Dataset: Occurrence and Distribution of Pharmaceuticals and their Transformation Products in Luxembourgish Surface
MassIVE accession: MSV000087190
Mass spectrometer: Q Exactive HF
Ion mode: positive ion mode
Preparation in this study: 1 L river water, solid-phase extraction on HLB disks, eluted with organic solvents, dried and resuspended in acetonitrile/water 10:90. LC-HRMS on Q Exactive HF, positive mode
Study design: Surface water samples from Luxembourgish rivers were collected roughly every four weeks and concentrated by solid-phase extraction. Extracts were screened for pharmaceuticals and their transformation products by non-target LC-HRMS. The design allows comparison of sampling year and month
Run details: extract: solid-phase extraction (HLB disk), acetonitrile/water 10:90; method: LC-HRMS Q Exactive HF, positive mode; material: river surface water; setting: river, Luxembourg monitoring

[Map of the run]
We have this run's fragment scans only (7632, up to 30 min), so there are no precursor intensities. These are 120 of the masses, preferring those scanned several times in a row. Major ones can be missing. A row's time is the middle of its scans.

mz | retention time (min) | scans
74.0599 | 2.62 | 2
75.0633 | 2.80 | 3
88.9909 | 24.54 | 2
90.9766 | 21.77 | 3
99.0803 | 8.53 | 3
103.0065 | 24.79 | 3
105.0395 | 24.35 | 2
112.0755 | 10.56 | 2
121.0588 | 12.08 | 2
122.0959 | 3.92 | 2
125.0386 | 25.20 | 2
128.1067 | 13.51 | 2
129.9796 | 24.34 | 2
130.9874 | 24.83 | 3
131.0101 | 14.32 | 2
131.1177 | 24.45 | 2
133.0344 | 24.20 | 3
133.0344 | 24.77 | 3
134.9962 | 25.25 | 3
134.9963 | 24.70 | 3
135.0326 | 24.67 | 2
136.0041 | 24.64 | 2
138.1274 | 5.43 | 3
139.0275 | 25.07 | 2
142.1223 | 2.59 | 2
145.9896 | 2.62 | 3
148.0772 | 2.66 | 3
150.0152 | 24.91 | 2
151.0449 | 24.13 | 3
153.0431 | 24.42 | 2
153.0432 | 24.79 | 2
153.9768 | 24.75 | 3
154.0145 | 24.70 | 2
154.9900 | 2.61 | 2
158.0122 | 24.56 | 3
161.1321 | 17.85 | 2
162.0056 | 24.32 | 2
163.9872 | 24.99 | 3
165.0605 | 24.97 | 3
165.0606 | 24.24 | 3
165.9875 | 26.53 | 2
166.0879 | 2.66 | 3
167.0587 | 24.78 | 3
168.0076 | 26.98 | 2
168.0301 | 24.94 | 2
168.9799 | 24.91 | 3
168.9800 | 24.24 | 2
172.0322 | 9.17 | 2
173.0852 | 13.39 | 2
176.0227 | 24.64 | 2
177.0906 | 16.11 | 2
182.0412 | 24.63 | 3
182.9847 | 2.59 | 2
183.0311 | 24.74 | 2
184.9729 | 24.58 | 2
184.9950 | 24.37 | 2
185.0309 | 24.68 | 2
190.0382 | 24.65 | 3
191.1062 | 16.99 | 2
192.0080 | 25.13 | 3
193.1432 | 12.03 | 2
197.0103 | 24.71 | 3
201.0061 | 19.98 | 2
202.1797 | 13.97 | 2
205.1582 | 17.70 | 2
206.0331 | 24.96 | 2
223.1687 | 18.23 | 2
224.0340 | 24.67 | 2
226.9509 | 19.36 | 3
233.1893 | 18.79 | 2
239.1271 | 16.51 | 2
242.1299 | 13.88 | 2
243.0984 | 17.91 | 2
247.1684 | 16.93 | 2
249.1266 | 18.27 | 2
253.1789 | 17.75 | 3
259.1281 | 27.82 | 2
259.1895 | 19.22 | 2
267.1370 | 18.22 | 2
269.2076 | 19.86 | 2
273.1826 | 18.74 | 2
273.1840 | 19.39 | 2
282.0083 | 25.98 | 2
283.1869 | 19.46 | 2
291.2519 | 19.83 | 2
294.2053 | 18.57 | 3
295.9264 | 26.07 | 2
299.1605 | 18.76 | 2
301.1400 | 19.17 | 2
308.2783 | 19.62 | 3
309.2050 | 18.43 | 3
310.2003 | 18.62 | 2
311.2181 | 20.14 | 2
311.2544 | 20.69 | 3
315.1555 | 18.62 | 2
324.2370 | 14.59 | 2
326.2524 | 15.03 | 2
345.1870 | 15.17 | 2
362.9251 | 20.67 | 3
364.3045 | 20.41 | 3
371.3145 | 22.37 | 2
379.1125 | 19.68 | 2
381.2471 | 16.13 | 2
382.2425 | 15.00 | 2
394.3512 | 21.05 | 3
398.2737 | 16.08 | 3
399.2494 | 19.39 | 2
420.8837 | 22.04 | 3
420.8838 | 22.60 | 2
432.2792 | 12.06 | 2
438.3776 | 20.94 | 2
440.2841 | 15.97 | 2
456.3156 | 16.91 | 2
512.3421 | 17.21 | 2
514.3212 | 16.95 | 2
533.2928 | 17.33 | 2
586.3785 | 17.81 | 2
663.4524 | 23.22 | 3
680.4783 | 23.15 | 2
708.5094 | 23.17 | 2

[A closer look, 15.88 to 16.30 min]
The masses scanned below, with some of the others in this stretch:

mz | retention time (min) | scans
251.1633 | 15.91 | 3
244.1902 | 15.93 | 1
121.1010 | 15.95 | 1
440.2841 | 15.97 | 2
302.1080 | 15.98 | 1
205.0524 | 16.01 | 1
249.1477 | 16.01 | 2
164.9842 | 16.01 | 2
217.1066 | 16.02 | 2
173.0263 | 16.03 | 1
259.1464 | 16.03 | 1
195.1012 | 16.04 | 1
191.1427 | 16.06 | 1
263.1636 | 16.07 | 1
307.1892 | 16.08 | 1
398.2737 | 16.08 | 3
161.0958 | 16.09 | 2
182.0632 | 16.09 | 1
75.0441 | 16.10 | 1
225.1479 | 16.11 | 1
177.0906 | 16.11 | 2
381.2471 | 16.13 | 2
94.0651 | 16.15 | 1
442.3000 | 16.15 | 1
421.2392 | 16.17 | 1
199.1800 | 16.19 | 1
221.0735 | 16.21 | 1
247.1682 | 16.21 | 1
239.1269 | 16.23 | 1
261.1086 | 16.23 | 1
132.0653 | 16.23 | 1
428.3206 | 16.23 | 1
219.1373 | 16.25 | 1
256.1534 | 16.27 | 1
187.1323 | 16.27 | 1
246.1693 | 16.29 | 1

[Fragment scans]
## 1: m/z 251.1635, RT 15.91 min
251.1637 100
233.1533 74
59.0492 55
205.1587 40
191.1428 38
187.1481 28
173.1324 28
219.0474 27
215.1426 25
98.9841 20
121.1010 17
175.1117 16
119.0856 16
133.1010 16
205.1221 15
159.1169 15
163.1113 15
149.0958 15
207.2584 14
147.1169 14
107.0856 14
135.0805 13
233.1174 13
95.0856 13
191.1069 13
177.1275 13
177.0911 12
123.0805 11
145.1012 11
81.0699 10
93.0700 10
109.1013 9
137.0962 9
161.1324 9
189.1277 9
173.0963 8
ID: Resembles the [M+H]+ spectrum of parthenolide (C=C1C(=O)OC2C1CCC(C)=CCCC1(C)OC21, m/z 249.1485); the precursor differs by +H2. Likely C15H22O3, observed as [M+H]+. The scaffold is a hypothesis.
Peak assignments:
- 81.0699 C6H9+ loss of C9H14O3
- 93.0700 C7H9+ loss of C8H14O3
- 95.0856 C7H11+ loss of C8H12O3
- 107.0856 C8H11+ loss of C7H12O3
- 109.1013 C8H13+ loss of C7H10O3
- 119.0856 C9H11+ loss of C6H12O3
- 121.1010 C9H13+ loss of C6H10O3
- 123.0805 C8H11O+ loss of C7H12O2
- 133.1010 C10H13+ loss of C5H10O3
- 135.0805 C9H11O+ loss of C6H12O2
- 145.1012 C11H13+ loss of C4H10O3
- 147.1169 C11H15+ loss of C4H8O3
- 149.0958 C10H13O+ loss of C5H10O2
- 159.1169 C12H15+ loss of C3H8O3
- 161.1324 C12H17+ loss of C3H6O3
- 163.1113 C11H15O+ loss of C4H8O2
- 173.0963 C12H13O+
- 173.1324 C13H17+ loss of C2H6O3
- 175.1117 C12H15O+ loss of C3H8O2
- 177.0911 C11H13O2+ loss of C4H10O
- 177.1275 C12H17O+ loss of C3H6O2
- 187.1481 C14H19+ loss of CH2O2 + H2O
- 189.1277 C13H17O+ loss of C2H6O2
- 191.1069 C12H15O2+ loss of C3H8O
- 191.1428 C13H19O+ loss of C2H4O2
- 205.1221 C13H17O2+ loss of C2H6O
- 205.1587 C14H21O+ loss of CH2O2
- 215.1426 C15H19O+ loss of 2 H2O
- 233.1533 C15H21O2+ loss of H2O
- 251.1637 precursor

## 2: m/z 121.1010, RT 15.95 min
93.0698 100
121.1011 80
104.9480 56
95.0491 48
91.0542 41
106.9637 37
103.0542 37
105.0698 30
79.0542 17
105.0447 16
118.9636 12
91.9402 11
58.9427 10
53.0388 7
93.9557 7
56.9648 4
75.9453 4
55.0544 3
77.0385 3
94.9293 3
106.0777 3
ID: The ion is C9H13+.

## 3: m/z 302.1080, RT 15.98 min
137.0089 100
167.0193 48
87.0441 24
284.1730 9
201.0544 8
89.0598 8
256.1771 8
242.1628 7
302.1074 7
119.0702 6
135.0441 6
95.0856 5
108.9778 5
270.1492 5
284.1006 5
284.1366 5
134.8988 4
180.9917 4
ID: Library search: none. No confident formula. Small ions: 95.0856 C7H11+, 89.0598 C4H9O2+, 87.0441 C4H7O2+.

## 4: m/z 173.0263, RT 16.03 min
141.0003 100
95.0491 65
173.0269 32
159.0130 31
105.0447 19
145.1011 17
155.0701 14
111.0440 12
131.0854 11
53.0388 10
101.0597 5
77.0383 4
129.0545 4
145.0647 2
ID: Ion C7H9O3S+, likely [M+H]+ of C7H8O3S; structure open. Confidence 0.99.
Candidates for C7H8O3S [M+H]+, with the chance of each:
- methyl benzenesulfonate, COS(=O)(=O)c1ccccc1 (38%)
- other (62%)
Peak assignments:
- 53.0388 C4H5+ loss of C3H4O3S
- 77.0383 C6H5+ loss of CH4O3S
- 95.0491 C6H7O+ loss of CH2O2S
- 101.0597 C5H9O2+ loss of C2OS
- 111.0440 C6H7O2+ loss of CH2OS
- 141.0003 C6H5O2S+ loss of CH4O
- 173.0269 precursor

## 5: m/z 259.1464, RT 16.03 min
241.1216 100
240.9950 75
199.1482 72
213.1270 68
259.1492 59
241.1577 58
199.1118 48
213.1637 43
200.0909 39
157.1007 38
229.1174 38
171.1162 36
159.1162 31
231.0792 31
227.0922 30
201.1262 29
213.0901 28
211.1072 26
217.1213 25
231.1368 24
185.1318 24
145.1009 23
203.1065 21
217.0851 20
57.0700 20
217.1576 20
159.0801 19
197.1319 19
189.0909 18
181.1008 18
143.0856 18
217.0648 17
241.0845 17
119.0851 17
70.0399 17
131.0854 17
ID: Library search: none. No confident formula. Losses from the precursor: C6H6 to 181.1008. Small ions: 171.1162 C13H15+, 159.1162 C12H15+, 157.1007 C12H13+, 145.1009 C11H13+, 143.0856 C11H11+, 131.0854 C10H11+, 119.0851 C9H11+, 57.0700 C4H9+.

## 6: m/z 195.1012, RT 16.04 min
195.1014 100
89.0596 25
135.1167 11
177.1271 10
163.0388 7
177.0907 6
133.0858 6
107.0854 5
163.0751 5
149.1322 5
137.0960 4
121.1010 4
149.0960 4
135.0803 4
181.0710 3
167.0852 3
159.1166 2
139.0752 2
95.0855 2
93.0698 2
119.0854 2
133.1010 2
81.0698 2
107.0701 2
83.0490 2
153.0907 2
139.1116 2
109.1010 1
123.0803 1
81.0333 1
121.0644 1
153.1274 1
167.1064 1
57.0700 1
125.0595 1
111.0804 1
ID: Ion C11H15O3+, likely [M+H]+ of C11H14O3; structure open. Confidence 0.85.
Peak assignments:
- 57.0700 C4H9+ loss of C7H6O3
- 81.0333 C5H5O+ loss of C6H10O2
- 81.0698 C6H9+ loss of C5H6O3
- 83.0490 C5H7O+ loss of C6H8O2
- 93.0698 C7H9+ loss of C4H6O3
- 95.0855 C7H11+ loss of C4H4O3
- 107.0701 C4H11O3+ loss of C7H4
- 107.0854 C8H11+ loss of C3H4O3
- 109.1010 C8H13+ loss of C3H2O3
- 111.0804 C7H11O+ loss of C4H4O2
- 119.0854 C9H11+ loss of C2H4O3
- 121.0644 C8H9O+ loss of C3H6O2
- 121.1010 C9H13+ loss of C2H2O3
- 123.0803 C8H11O+ loss of C3H4O2
- 125.0595 C7H9O2+ loss of C4H6O
- 133.1010 C10H13+ loss of CH2O3
- 135.0803 C9H11O+ loss of C2H4O2
- 137.0960 C9H13O+ loss of C2H2O2
- 139.0752 C8H11O2+ loss of C3H4O
- 139.1116 C9H15O+ loss of C2O2
- 149.0960 C10H13O+ loss of CH2O2
- 153.0907 C9H13O2+ loss of C2H2O
- 163.0751 C10H11O2+ loss of CH4O
- 167.1064 C10H15O2+ loss of CO
- 177.0907 C11H13O2+ loss of H2O
- 195.1014 precursor

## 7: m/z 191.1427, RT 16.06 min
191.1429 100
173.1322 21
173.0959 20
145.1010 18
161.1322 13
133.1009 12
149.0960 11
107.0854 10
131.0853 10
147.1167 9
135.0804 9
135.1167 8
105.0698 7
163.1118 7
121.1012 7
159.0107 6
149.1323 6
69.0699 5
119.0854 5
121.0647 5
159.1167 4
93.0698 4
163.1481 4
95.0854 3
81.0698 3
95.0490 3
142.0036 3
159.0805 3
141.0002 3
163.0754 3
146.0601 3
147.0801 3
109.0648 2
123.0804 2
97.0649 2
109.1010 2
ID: The ion is C13H19O+. Confidence 1.00.
Peak assignments:
- 69.0699 C5H9+ loss of C8H10O
- 81.0698 C6H9+ loss of C7H10O
- 93.0698 C7H9+ loss of C6H10O
- 95.0490 C6H7O+ loss of C7H12
- 95.0854 C7H11+ loss of C6H8O
- 97.0649 C6H9O+ loss of C7H10
- 105.0698 C8H9+ loss of C5H10O
- 107.0854 C8H11+ loss of C5H8O
- 109.0648 C7H9O+ loss of C6H10
- 109.1010 C8H13+ loss of C5H6O
- 119.0854 C9H11+ loss of C4H8O
- 121.0647 C8H9O+ loss of C5H10
- 121.1012 C9H13+ loss of C4H6O
- 123.0804 C8H11O+ loss of C5H8
- 131.0853 C10H11+ loss of C3H8O
- 133.1009 C10H13+ loss of C3H6O
- 135.0804 C9H11O+ loss of C4H8
- 135.1167 C10H15+ loss of C3H4O
- 145.1010 C11H13+ loss of C2H6O
- 147.0801 C10H11O+ loss of C3H8
- 147.1167 C11H15+ loss of C2H4O
- 149.0960 C10H13O+ loss of C3H6
- 149.1323 C11H17+ loss of C2H2O
- 159.1167 C12H15+ loss of CH4O
- 161.1322 C12H17+ loss of CH2O
- 163.1118 C11H15O+ loss of C2H4
- 163.1481 C12H19+ loss of CO
- 173.1322 C13H17+ loss of H2O
- 191.1429 precursor

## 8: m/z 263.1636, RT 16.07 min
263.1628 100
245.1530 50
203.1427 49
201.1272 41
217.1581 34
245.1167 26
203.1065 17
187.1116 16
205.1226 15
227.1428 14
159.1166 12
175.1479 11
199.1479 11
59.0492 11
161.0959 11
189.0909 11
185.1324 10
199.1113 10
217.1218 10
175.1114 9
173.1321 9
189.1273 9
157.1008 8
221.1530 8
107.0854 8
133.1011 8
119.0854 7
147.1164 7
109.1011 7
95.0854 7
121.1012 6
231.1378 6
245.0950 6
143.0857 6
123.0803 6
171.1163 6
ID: The ion is C16H23O3+. Confidence 1.00.
Peak assignments:
- 59.0492 C3H7O+
- 95.0854 C7H11+ loss of C9H12O3
- 107.0854 C8H11+ loss of C8H12O3
- 109.1011 C8H13+ loss of C8H10O3
- 119.0854 C9H11+ loss of C7H12O3
- 121.1012 C9H13+ loss of C7H10O3
- 123.0803 C8H11O+ loss of C8H12O2
- 133.1011 C10H13+ loss of C6H10O3
- 143.0857 C11H11+ loss of C5H12O3
- 147.1164 C11H15+ loss of C5H8O3
- 157.1008 C12H13+ loss of C4H10O3
- 159.1166 C12H15+ loss of C4H8O3
- 161.0959 C11H13O+ loss of C5H10O2
- 171.1163 C13H15+ loss of C3H8O3
- 173.1321 C13H17+ loss of C3H6O3
- 175.1114 C12H15O+ loss of C4H8O2
- 175.1479 C13H19+ loss of C3H4O3
- 185.1324 C14H17+ loss of C2H6O3
- 187.1116 C13H15O+ loss of C3H8O2
- 189.0909 C12H13O2+ loss of C4H10O
- 189.1273 C13H17O+ loss of C3H6O2
- 199.1113 C14H15O+
- 199.1479 C15H19+ loss of CH2O2 + H2O
- 201.1272 C14H17O+ loss of C2H6O2
- 203.1065 C13H15O2+ loss of C3H8O
- 203.1427 C14H19O+ loss of C2H4O2
- 205.1226 C13H17O2+ loss of C3H6O
- 217.1218 C14H17O2+ loss of C2H6O
- 217.1581 C15H21O+ loss of CH2O2
- 221.1530 C14H21O2+ loss of C2H2O
- 227.1428 C16H19O+ loss of 2 H2O
- 231.1378 C15H19O2+ loss of CH4O
- 245.1530 C16H21O2+ loss of H2O
- 263.1628 precursor

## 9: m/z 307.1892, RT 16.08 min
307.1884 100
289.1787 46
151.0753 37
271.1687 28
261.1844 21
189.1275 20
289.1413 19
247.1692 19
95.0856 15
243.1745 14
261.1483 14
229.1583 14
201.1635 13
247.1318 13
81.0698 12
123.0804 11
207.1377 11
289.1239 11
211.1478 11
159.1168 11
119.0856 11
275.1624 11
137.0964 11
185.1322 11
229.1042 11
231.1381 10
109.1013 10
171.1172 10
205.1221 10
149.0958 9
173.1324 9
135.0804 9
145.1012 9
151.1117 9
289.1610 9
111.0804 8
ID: The ion is C18H27O4+. Confidence 0.98.
Peak assignments:
- 81.0698 C6H9+
- 95.0856 C7H11+
- 109.1013 C8H13+ loss of C10H14O4
- 111.0804 C7H11O+ loss of C11H16O3
- 119.0856 C9H11+ loss of C9H16O4
- 123.0804 C8H11O+ loss of C10H16O3
- 135.0804 C9H11O+ loss of C9H16O3
- 137.0964 C9H13O+ loss of C9H14O3
- 145.1012 C11H13+ loss of C7H14O4
- 149.0958 C10H13O+ loss of C8H14O3
- 151.0753 C9H11O2+ loss of C9H16O2
- 151.1117 C10H15O+ loss of C8H12O3
- 159.1168 C12H15+ loss of C6H12O4
- 171.1172 C13H15+ loss of C5H12O4
- 173.1324 C13H17+ loss of C5H10O4
- 185.1322 C14H17+ loss of C4H10O4
- 189.1275 C13H17O+ loss of C5H10O3
- 201.1635 C15H21+ loss of C3H6O4
- 205.1221 C13H17O2+ loss of C5H10O2
- 207.1377 C13H19O2+ loss of C5H8O2
- 211.1478 C16H19+
- 229.1583 C16H21O+ loss of C2H6O3
- 231.1381 C15H19O2+ loss of C3H8O2
- 243.1745 C17H23O+ loss of CH2O2 + H2O
- 247.1318 C15H19O3+ loss of C3H8O
- 247.1692 C16H23O2+ loss of C2H4O2
- 261.1483 C16H21O3+ loss of C2H6O
- 261.1844 C17H25O2+ loss of CH2O2
- 271.1687 C18H23O2+ loss of 2 H2O
- 275.1624 C17H23O3+ loss of CH4O
- 289.1787 C18H25O3+ loss of H2O
- 307.1884 precursor

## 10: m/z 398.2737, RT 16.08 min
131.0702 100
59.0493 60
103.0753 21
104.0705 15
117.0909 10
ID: Ion C18H40NO8+, likely [M+NH4]+ of C18H36O8; structure open. Confidence 0.99. Likely class: Organooxygen compounds.
Candidates for C18H36O8 [M+NH4]+, with the chance of each:
- CC(O)COC(C)COC(C)COC(C)COC(C)COC(C)C(=O)O (in silico) (20%)
- CC(O)COC(C)COC(C)COC(C)C(=O)OC(C)COC(C)CO (3%)
- other (77%)
Peak assignments:
- 59.0493 C3H7O+
- 103.0753 C5H11O2+
- 117.0909 C6H13O2+
- 131.0702 C6H11O3+

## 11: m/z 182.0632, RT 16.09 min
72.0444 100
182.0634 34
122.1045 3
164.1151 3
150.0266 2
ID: Ion C9H12NOS+, likely [M+H]+ of C9H11NOS; structure open. Confidence 0.75.
Peak assignments:
- 72.0444 C3H6NO+ loss of C6H6S
- 182.0634 precursor

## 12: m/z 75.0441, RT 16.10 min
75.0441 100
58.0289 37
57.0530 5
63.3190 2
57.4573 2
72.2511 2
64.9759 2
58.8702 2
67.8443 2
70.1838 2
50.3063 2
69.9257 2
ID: Ion C3H7O2+, likely [M+H]+ of C3H6O2; structure open.

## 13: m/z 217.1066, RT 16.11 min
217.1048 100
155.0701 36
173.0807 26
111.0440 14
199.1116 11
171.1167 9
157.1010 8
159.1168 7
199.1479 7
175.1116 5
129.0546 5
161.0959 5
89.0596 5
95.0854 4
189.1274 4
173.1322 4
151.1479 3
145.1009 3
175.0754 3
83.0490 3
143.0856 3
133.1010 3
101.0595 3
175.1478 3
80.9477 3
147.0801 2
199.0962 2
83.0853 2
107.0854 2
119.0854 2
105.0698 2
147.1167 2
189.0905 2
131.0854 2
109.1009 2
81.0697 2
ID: Tentative composition C9H14N4NaO+.

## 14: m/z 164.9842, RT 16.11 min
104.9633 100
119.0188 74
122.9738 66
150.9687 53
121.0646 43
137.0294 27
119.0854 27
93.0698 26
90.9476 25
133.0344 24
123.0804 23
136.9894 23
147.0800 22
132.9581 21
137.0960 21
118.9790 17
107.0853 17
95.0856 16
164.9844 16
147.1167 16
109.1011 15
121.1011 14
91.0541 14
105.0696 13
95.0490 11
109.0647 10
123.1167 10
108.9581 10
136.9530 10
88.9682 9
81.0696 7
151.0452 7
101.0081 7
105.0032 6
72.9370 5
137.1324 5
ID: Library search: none. No confident formula. Losses from the precursor: CO to 136.9894, CH4O to 132.9581, C2H2O to 122.9738, C2H4O2 to 104.9633.

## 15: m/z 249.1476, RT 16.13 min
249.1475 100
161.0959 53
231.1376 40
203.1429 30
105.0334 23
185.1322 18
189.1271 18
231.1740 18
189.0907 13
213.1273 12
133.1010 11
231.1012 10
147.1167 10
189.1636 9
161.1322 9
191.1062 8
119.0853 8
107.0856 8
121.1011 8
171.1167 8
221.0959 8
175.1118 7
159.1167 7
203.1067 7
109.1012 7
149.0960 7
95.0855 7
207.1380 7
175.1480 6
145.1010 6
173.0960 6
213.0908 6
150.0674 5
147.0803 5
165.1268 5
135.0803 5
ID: Ion C15H21O3+, likely [M+H]+ of C15H20O3; structure open. Confidence 0.93. Likely class: Prenol lipids.
Peak assignments:
- 95.0855 C7H11+ loss of C8H10O3
- 105.0334 C7H5O+ loss of C8H16O2
- 107.0856 C8H11+ loss of C7H10O3
- 109.1012 C8H13+ loss of C7H8O3
- 119.0853 C9H11+ loss of C6H10O3
- 121.1011 C9H13+ loss of C6H8O3
- 133.1010 C10H13+ loss of C5H8O3
- 135.0803 C9H11O+ loss of C6H10O2
- 145.1010 C11H13+ loss of C4H8O3
- 147.0803 C10H11O+ loss of C5H10O2
- 147.1167 C11H15+ loss of C4H6O3
- 149.0960 C10H13O+ loss of C5H8O2
- 150.0674 C9H10O2+•
- 159.1167 C12H15+ loss of C3H6O3
- 161.0959 C11H13O+ loss of C4H8O2
- 161.1322 C12H17+ loss of C3H4O3
- 165.1268 C11H17O+ loss of C4H4O2
- 171.1167 C13H15+ loss of C2H6O3
- 173.0960 C12H13O+ loss of C3H8O2
- 175.1118 C12H15O+ loss of C3H6O2
- 175.1480 C13H19+ loss of C2H2O3
- 185.1322 C14H17+ loss of CH2O2 + H2O
- 189.0907 C12H13O2+ loss of C3H8O
- 189.1271 C13H17O+ loss of C2H4O2
- 191.1062 C12H15O2+ loss of C3H6O
- 203.1067 C13H15O2+ loss of C2H6O
- 203.1429 C14H19O+ loss of CH2O2
- 207.1380 C13H19O2+ loss of C2H2O
- 213.1273 C15H17O+ loss of 2 H2O
- 231.1376 C15H19O2+ loss of H2O
- 249.1475 precursor

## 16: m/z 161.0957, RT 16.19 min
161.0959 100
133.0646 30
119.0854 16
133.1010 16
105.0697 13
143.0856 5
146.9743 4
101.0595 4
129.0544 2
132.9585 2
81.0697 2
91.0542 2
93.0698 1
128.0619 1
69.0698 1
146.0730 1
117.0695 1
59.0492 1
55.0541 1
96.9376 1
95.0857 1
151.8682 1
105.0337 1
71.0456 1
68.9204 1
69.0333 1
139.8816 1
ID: The ion is C11H13O+. Confidence 1.00.
Peak assignments:
- 69.0698 C5H9+ loss of C6H4O
- 81.0697 C6H9+ loss of C5H4O
- 91.0542 C7H7+ loss of C4H6O
- 93.0698 C7H9+ loss of C4H4O
- 105.0697 C8H9+ loss of C3H4O
- 119.0854 C9H11+ loss of C2H2O
- 133.0646 C9H9O+ loss of C2H4
- 133.1010 C10H13+ loss of CO
- 143.0856 C11H11+ loss of H2O
- 161.0959 precursor

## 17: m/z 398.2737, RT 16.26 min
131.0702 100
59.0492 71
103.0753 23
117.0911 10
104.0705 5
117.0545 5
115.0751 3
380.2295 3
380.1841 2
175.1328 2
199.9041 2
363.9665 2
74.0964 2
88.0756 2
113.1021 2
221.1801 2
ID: Ion C18H40NO8+, likely [M+NH4]+ of C18H36O8; structure open. Confidence 0.98. Likely class: Organooxygen compounds.
Candidates for C18H36O8 [M+NH4]+, with the chance of each:
- CC(O)COC(C)COC(C)COC(C)COC(C)COC(C)C(=O)O (in silico) (20%)
- CC(O)COC(C)COC(C)COC(C)C(=O)OC(C)COC(C)CO (3%)
- other (77%)
Peak assignments:
- 59.0492 C3H7O+
- 103.0753 C5H11O2+
- 117.0545 C5H9O3+
- 117.0911 C6H13O2+
- 131.0702 C6H11O3+

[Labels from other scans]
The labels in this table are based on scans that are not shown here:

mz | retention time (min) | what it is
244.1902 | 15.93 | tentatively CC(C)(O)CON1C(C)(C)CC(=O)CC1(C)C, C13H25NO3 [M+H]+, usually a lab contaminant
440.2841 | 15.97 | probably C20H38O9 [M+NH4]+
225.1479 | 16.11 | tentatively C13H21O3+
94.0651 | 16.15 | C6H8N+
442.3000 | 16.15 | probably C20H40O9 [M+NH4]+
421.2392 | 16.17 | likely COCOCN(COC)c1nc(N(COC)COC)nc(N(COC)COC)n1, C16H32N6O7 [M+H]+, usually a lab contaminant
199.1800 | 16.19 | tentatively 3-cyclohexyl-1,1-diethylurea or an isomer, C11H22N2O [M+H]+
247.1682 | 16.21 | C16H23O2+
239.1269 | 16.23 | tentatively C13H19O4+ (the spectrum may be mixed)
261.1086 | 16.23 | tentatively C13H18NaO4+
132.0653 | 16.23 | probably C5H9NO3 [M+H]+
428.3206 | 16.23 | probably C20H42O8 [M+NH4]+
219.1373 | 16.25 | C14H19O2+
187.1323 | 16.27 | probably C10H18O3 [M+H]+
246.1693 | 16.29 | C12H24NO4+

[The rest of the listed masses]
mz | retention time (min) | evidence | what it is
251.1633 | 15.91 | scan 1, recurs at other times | probably C15H22O3 [M+H]+ (perhaps background, or a peak's tail)
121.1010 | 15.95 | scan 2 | probably C9H13+
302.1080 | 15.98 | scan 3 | unassigned
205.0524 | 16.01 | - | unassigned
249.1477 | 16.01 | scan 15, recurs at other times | probably C15H20O3 [M+H]+ (perhaps background, or a peak's tail)
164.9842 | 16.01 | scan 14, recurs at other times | unassigned (perhaps background, or a peak's tail)
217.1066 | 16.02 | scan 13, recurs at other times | tentatively C9H14N4NaO+ (perhaps background, or a peak's tail)
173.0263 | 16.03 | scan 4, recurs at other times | probably C7H8O3S [M+H]+ (perhaps background, or a peak's tail)
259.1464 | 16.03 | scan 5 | unassigned
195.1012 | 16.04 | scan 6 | probably C11H14O3 [M+H]+
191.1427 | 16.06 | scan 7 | C13H19O+
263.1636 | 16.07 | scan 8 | C16H23O3+
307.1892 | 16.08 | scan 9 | C18H27O4+
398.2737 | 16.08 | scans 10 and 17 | probably C18H36O8 [M+NH4]+
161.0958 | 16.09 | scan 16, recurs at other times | C11H13O+ (perhaps background, or a peak's tail)
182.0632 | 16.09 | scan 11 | probably C9H11NOS [M+H]+
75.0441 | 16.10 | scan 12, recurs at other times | probably C3H6O2 [M+H]+ (perhaps background, or a peak's tail)
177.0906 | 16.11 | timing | probably [M+H-H2O]+ of the molecule that gives 195.1012 (C11H14O3)
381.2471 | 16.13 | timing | probably [M+H]+ of the molecule that gives 398.2737 (C18H36O8)
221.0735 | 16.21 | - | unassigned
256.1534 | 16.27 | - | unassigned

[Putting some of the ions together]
- At 16.04 min, 2 masses probably come from one molecule, C11H14O3: 195.1012 [M+H]+ and 177.0906 [M+H-H2O]+.
- At 16.08 min, 2 masses probably come from one molecule, C18H36O8: 398.2737 [M+NH4]+ and 381.2471 [M+H]+.